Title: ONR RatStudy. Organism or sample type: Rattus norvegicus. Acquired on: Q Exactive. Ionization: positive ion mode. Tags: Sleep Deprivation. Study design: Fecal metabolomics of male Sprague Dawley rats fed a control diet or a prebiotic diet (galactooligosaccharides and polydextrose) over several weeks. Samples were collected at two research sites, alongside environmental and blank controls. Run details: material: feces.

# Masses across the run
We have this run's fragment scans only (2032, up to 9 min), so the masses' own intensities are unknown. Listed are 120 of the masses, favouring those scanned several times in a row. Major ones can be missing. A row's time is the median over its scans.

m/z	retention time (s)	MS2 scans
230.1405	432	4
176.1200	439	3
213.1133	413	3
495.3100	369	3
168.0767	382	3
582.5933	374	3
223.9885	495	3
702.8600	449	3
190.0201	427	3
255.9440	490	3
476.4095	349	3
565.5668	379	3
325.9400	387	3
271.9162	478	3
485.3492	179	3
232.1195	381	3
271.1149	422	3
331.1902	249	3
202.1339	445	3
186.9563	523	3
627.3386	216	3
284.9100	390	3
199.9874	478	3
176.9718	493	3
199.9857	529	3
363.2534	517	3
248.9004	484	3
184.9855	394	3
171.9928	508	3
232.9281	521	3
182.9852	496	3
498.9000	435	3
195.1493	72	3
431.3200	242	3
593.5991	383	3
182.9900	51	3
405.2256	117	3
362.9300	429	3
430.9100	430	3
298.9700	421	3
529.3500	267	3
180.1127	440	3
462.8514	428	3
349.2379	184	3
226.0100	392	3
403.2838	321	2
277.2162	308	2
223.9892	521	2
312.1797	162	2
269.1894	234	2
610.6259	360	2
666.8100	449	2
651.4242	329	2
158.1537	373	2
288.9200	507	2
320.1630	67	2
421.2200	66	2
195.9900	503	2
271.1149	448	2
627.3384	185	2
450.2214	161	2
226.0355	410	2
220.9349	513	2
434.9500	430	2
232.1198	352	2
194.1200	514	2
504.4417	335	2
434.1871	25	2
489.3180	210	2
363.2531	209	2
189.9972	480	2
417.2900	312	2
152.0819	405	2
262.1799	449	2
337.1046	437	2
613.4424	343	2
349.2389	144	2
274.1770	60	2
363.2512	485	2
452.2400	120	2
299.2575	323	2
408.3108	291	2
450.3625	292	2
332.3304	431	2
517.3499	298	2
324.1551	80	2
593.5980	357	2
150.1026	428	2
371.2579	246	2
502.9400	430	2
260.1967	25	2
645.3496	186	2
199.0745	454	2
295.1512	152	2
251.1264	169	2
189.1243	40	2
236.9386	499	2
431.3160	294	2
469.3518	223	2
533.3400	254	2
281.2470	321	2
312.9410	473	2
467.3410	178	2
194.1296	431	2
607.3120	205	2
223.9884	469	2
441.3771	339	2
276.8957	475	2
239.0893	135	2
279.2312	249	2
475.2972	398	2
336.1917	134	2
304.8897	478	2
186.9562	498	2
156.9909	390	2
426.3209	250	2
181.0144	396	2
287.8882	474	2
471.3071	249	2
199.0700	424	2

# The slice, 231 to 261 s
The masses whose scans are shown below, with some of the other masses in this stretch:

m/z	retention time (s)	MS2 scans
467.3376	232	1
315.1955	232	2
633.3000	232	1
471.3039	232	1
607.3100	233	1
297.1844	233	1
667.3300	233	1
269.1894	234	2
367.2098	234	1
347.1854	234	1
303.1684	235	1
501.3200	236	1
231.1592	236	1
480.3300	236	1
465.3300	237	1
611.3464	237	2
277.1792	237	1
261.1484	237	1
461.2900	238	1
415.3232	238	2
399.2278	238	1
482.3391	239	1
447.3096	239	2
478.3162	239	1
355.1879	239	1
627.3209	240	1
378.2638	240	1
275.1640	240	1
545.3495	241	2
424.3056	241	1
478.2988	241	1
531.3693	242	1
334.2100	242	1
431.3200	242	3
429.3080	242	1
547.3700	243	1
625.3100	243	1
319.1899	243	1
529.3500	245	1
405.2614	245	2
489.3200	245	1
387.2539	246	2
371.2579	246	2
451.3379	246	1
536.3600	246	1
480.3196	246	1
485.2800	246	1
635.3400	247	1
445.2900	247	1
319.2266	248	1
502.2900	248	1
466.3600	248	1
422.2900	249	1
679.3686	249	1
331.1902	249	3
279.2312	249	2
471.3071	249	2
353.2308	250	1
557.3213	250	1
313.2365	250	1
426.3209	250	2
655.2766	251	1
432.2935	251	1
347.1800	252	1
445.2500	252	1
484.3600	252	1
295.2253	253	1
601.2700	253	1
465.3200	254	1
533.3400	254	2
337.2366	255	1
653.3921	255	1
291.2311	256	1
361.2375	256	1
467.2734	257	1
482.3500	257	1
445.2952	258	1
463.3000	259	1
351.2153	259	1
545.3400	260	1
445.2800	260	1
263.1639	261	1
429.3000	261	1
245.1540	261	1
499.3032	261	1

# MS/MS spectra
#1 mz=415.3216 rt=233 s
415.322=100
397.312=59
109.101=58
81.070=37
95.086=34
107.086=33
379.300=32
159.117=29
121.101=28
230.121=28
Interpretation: Level 3: related to the [M+H-H2O]+ ion of cholestan-6-oxo-3,5-diol (LMST01010126), CC(C)CCCC(C)C1CCC2C3CC(=O)C4(O)CC(O)CCC4(C)C3CCC12C, with +O -H2 (+13.9793 Da). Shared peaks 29, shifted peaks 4. That gives C27H43O3+. The formula is firmer than the structure.

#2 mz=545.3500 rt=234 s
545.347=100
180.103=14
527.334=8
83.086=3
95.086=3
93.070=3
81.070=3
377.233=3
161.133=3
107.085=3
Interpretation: By mass alone: 161.133 C12H17+, 95.086 C7H11+, 93.070 C7H9+, 83.086 C6H11+, 81.070 C6H9+.

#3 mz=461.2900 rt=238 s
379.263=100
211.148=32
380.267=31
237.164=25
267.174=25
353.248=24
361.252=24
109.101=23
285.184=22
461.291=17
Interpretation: Composition C27H41O6+; not identified further.

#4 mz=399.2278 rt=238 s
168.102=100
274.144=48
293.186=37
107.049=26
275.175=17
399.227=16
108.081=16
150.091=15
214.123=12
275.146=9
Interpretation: Likely formula C23H30N2O4 ([M+H]+, ion C23H31N2O4+).

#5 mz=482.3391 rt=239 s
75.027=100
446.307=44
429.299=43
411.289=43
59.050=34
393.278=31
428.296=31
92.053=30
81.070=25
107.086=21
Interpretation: By mass alone: 107.086 C8H11+, 81.070 C6H9+, 59.050 C3H7O+.

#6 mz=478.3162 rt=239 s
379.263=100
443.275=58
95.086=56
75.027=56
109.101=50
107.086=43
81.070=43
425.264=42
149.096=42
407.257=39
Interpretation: Best ion formula, uncertain: C27H44NO6+.

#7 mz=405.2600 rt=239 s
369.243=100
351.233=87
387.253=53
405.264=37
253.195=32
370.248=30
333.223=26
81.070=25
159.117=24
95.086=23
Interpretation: Likely formula C24H36O5 ([M+H]+, ion C24H37O5+). Likely class: Steroids and steroid derivatives.
Ranked candidates for C24H36O5 [M+H]+: 12alpha-hydroxy-3,7-diketocholanic acid, CC(CCC(=O)O)C1CCC2C3C(=O)CC4CC(=O)CCC4(C)C3CC(O)C12C, p=0.15; 3alpha,12alpha-Dihydroxy-6-oxo-5beta-chol-7-en-24-oic Acid, CC(CCC(=O)O)C1CCC2C3=CC(=O)C4CC(O)CCC4(C)C3CC(O)C21C, p=0.09; 6,7-diketolithocholic acid, CC(CCC(=O)O)C1CCC2C3C(=O)C(=O)C4CC(O)CCC4(C)C3CCC12C, p=0.04; 3alpha-Hydroxy-1,7-dioxo-5beta-cholan-24-oic Acid, CC(CCC(=O)O)C1CCC2C3C(=O)CC4CC(O)CC(=O)C4(C)C3CCC12C, p=0.04; 2beta,3beta-Dihydroxy-6-oxo-5alpha-chol-7-en-24-oic acid, CC(CCC(=O)O)C1CCC2C3=CC(=O)C4CC(O)C(O)CC4(C)C3CCC21C, p=0.03; something else, p=0.65

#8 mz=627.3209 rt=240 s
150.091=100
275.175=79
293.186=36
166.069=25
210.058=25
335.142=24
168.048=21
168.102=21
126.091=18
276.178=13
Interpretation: Best ion formula, uncertain: C33H47N4O6S+.

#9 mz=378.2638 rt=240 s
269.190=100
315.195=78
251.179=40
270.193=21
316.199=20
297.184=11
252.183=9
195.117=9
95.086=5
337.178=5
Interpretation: Likely formula C22H32O4 ([M+NH4]+, ion C22H36NO4+). Likely class: Prenol lipids.

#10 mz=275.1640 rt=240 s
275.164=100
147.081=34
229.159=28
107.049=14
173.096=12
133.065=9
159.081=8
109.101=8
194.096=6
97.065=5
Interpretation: Mass differences fit CH2O2 to 229.159. Tentatively Podocarpic acid, CC1(C(=O)O)CCCC2(C)c3cc(O)ccc3CCC12 (C17H22O3, [M+H]+). Likely class: Prenol lipids.
Ranked candidates for C17H22O3 [M+H]+: Podocarpic acid, CC1(C(=O)O)CCCC2(C)c3cc(O)ccc3CCC12, p=0.61; 13-Hydroxy-8,11,13-podocarpatrien-18-oic acid, CC1(C(=O)O)CCCC2(C)c3ccc(O)cc3CCC12, p=0.09; CC12CCC(=O)C=C1CCC1C2=CCCC1(C)C(=O)O, p=0.07; something else, p=0.23

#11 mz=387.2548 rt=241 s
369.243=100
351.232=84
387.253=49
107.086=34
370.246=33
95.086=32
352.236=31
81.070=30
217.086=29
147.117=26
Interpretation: Best ion formula, uncertain: C24H35O4+.

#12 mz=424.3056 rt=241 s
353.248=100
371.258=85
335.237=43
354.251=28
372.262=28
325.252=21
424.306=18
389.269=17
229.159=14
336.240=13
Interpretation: Mass differences fit H2O + NH3 to 389.269. Likely 3-Dehydrocholic acid, CC(CCC(=O)O)C1CCC2C3C(O)CC4CC(=O)CCC4(C)C3CC(O)C12C or a close isomer (C24H38O5, [M+NH4]+). Likely class: Steroids and steroid derivatives.
Ranked candidates for C24H38O5 [M+NH4]+: 3-Dehydrocholic acid, CC(CCC(=O)O)C1CCC2C3C(O)CC4CC(=O)CCC4(C)C3CC(O)C12C, p=0.38; something else, p=0.62

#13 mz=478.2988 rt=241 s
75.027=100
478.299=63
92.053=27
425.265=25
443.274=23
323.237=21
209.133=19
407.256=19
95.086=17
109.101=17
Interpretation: Likely formula C27H43NO4S ([M+H]+, ion C27H44NO4S+). Likely class: Steroids and steroid derivatives. This scan alone may not settle the call.
Ranked candidates for C27H43NO4S [M+H]+: CSCCNC(=O)CCC(C)C1CCC2C3C(=O)CC4CC(O)CCC4(C)C3CC(=O)C12C (in silico), p=0.13; something else, p=0.87

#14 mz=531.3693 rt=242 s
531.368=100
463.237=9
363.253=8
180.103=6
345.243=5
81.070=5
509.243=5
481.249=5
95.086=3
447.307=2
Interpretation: By mass alone: 95.086 C7H11+, 81.070 C6H9+.

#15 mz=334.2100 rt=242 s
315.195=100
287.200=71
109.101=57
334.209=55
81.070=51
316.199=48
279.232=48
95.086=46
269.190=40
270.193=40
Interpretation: Mass differences fit CH2O2 + H2O to 270.193. Likely formula C20H28O4 ([M+H]+, ion C20H29O4+). The selected precursor is its M+1 isotope peak.

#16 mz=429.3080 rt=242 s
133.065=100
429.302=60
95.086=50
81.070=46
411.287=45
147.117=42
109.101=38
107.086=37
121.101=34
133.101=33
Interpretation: By mass alone: 147.117 C11H15+, 109.101 C8H13+, 107.086 C8H11+, 95.086 C7H11+, 81.070 C6H9+.

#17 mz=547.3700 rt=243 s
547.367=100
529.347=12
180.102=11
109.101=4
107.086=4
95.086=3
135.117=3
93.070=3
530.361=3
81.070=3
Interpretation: By mass alone: 135.117 C10H15+, 109.101 C8H13+, 107.086 C8H11+, 95.086 C7H11+, 93.070 C7H9+.

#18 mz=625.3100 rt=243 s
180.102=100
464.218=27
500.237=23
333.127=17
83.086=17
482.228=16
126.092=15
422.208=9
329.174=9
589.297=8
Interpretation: By mass alone: 126.092 C7H12NO+, 83.086 C6H11+.

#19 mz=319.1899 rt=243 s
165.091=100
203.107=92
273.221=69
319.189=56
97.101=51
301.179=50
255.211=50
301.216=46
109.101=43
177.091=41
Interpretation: Composition C19H27O4+; not identified further.

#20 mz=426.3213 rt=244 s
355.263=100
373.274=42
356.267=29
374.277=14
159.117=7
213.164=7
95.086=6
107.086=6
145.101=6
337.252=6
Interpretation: Level 2: cholic acid | C24H40O5 | [M+NH4]+ | CC(CCC(=O)O)C1CCC2C3C(O)CC4CC(O)CCC4(C)C3CC(O)C12C No standard was run, so an isomer is possible.

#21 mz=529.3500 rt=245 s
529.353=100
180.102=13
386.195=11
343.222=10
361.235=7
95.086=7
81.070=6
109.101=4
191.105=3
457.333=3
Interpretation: By mass alone: 109.101 C8H13+, 95.086 C7H11+, 81.070 C6H9+.

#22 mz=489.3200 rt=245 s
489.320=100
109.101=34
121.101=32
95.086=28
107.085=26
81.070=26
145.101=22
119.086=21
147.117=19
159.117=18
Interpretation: Likely formula C27H46O6 ([M+Na]+, ion C27H46NaO6+).

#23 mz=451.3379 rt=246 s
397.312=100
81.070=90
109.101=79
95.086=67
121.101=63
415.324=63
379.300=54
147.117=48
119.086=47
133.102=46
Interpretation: By mass alone: 147.117 C11H15+, 121.101 C9H13+, 109.101 C8H13+, 95.086 C7H11+, 81.070 C6H9+.

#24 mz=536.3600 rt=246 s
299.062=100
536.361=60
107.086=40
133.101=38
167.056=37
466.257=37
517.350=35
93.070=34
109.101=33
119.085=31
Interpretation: By mass alone: 133.101 C10H13+, 119.085 C9H11+, 109.101 C8H13+, 107.086 C8H11+, 93.070 C7H9+.

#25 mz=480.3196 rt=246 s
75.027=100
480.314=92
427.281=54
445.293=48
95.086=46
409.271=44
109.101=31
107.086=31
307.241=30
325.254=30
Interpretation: By mass alone: 109.101 C8H13+, 107.086 C8H11+, 95.086 C7H11+.

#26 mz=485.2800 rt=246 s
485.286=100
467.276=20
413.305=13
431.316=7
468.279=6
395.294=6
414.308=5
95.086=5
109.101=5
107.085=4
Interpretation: By mass alone: 109.101 C8H13+, 107.085 C8H11+, 95.086 C7H11+.

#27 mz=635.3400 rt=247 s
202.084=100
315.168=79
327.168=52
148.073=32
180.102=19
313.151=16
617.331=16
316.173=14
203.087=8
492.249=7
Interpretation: Mass differences fit H2O to 617.331. Best ion formula, uncertain: C33H48N4NaO7+.

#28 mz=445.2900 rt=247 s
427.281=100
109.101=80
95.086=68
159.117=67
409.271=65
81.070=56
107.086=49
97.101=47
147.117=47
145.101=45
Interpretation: Mass differences fit H2O to 427.281. By mass alone: 159.117 C12H15+, 109.101 C8H13+, 107.086 C8H11+, 95.086 C7H11+, 81.070 C6H9+. Tentative formulas, best first: C22H41N2O7+ 0.79; C25H42NaO5+ 0.10. The first would be C22H40N2O7 as [M+H]+. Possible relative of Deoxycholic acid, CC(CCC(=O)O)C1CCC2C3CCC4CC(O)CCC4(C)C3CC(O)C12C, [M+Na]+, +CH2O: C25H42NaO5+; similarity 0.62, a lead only.

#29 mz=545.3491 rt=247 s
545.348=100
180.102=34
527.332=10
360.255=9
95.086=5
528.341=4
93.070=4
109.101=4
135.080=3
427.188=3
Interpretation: Best ion formula, uncertain: C32H49O7+. This scan alone may not settle the call.

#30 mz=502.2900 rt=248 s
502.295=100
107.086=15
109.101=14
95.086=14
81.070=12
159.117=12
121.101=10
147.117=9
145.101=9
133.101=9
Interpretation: By mass alone: 159.117 C12H15+, 109.101 C8H13+, 107.086 C8H11+, 95.086 C7H11+, 81.070 C6H9+. Tentative formulas, best first: C25H45NO7P+ 0.10.

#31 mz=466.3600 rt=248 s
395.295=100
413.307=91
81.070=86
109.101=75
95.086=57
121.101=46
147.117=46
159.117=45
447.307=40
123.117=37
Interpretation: By mass alone: 147.117 C11H15+, 121.101 C9H13+, 109.101 C8H13+, 95.086 C7H11+, 81.070 C6H9+.

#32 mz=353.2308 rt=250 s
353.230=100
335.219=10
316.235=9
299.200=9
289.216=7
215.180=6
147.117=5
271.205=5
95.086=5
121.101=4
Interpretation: Mass differences fit 3 H2O to 299.200, CH2O2 + H2O to 289.216. Best ion formula, uncertain: C20H33O5+. This scan alone may not settle the call.

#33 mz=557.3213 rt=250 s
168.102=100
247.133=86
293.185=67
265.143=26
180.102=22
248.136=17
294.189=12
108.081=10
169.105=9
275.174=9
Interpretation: By mass alone: 108.081 C7H10N+. Tentative formulas, best first: C31H45N2O7+ 0.17.

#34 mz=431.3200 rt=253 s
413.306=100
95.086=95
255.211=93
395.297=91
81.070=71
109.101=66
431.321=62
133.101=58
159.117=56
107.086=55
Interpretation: Mass differences fit 2 H2O to 395.297. By mass alone: 159.117 C12H15+, 133.101 C10H13+, 109.101 C8H13+, 95.086 C7H11+, 81.070 C6H9+.

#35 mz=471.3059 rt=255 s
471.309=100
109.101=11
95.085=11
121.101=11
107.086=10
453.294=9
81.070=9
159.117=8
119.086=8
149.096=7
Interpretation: Likely formula C27H44O5 ([M+Na]+, ion C27H44NaO5+). This scan alone may not settle the call.

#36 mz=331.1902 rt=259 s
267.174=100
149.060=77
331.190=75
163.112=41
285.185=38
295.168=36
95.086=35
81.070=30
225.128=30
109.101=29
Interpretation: Composition C20H27O4+; not identified further.

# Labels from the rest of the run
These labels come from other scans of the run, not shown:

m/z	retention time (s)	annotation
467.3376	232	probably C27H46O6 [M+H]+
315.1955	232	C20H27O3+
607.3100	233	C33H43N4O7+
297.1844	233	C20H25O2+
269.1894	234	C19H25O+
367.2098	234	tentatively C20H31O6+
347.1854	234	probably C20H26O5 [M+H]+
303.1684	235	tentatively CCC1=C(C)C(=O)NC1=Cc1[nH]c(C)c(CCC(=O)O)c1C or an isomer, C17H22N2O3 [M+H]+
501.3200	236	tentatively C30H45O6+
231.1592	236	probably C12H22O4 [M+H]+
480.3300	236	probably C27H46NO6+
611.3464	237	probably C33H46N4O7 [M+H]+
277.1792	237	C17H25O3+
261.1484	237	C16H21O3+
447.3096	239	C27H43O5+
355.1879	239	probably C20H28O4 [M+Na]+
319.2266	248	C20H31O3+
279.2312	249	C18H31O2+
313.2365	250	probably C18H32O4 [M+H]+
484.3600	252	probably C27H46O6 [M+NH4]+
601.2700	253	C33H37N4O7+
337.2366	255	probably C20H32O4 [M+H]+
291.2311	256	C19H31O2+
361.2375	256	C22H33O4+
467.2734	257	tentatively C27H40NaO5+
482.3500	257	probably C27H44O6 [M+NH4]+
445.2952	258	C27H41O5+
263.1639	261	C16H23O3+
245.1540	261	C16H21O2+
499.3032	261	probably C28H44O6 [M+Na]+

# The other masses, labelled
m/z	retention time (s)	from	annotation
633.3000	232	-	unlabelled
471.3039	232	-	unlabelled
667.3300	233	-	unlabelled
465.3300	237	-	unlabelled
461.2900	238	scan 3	C27H41O6+
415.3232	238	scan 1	C27H43O3+
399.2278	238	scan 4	probably C23H30N2O4 [M+H]+
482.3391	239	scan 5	unlabelled
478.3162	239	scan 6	tentatively C27H44NO6+
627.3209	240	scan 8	tentatively C33H47N4O6S+
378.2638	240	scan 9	probably C22H32O4 [M+NH4]+
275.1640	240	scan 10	tentatively Podocarpic acid, C17H22O3 [M+H]+
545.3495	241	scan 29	tentatively C32H49O7+
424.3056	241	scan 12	likely 3-Dehydrocholic acid or an isomer, C24H38O5 [M+NH4]+
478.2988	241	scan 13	probably C27H43NO4S [M+H]+
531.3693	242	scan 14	unlabelled
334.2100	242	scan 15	perhaps an isotope peak of C20H29O4+
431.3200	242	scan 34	unlabelled
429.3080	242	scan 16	unlabelled
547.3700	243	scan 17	unlabelled
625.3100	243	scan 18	unlabelled
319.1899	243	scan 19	C19H27O4+
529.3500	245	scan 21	unlabelled
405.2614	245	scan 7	probably C24H36O5 [M+H]+
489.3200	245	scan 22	probably C27H46O6 [M+Na]+
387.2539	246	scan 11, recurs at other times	tentatively C24H35O4+ (perhaps background, or a peak's tail)
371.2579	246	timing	probably [M+H-2H2O]+ of the molecule that gives 424.3056 (likely 3-Dehydrocholic acid or an isomer)
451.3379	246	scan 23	unlabelled
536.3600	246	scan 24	unlabelled
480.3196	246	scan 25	unlabelled
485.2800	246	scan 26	unlabelled
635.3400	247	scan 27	tentatively C33H48N4NaO7+
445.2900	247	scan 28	unlabelled
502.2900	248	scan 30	unlabelled
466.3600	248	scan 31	unlabelled
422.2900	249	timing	probably [M+NH4]+ of the molecule that gives 405.2614 (C24H36O5)
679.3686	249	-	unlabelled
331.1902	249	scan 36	C20H27O4+
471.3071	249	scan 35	probably C27H44O5 [M+Na]+
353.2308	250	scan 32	tentatively C20H33O5+
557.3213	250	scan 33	unlabelled
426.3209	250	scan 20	putatively cholic acid, C24H40O5 [M+NH4]+
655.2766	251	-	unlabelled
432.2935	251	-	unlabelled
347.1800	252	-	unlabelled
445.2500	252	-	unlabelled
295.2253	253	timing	probably [M+H-H2O]+ of the molecule that gives 313.2365 (C18H32O4)
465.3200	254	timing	probably [M+H]+ of the molecule that gives 482.3500 (C27H44O6)
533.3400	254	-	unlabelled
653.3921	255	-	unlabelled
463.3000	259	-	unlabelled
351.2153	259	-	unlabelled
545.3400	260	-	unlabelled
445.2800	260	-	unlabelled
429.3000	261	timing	probably [M+H-2H2O]+ of the molecule that gives 482.3500 (C27H44O6)

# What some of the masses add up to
- At 241 s, 2 masses probably come from one molecule, likely 3-Dehydrocholic acid or an isomer (C24H38O5): 424.3056 [M+NH4]+ and 371.2579 [M+H-2H2O]+.
- At 245 s, 2 masses probably come from one molecule, C24H36O5: 405.2614 [M+H]+ and 422.2900 [M+NH4]+.
- At 250 s, 2 masses probably come from one molecule, C18H32O4: 313.2365 [M+H]+ and 295.2253 [M+H-H2O]+.
- At 257 s, 3 masses probably come from one molecule, C27H44O6: 482.3500 [M+NH4]+, 465.3200 [M+H]+ and 429.3000 [M+H-2H2O]+.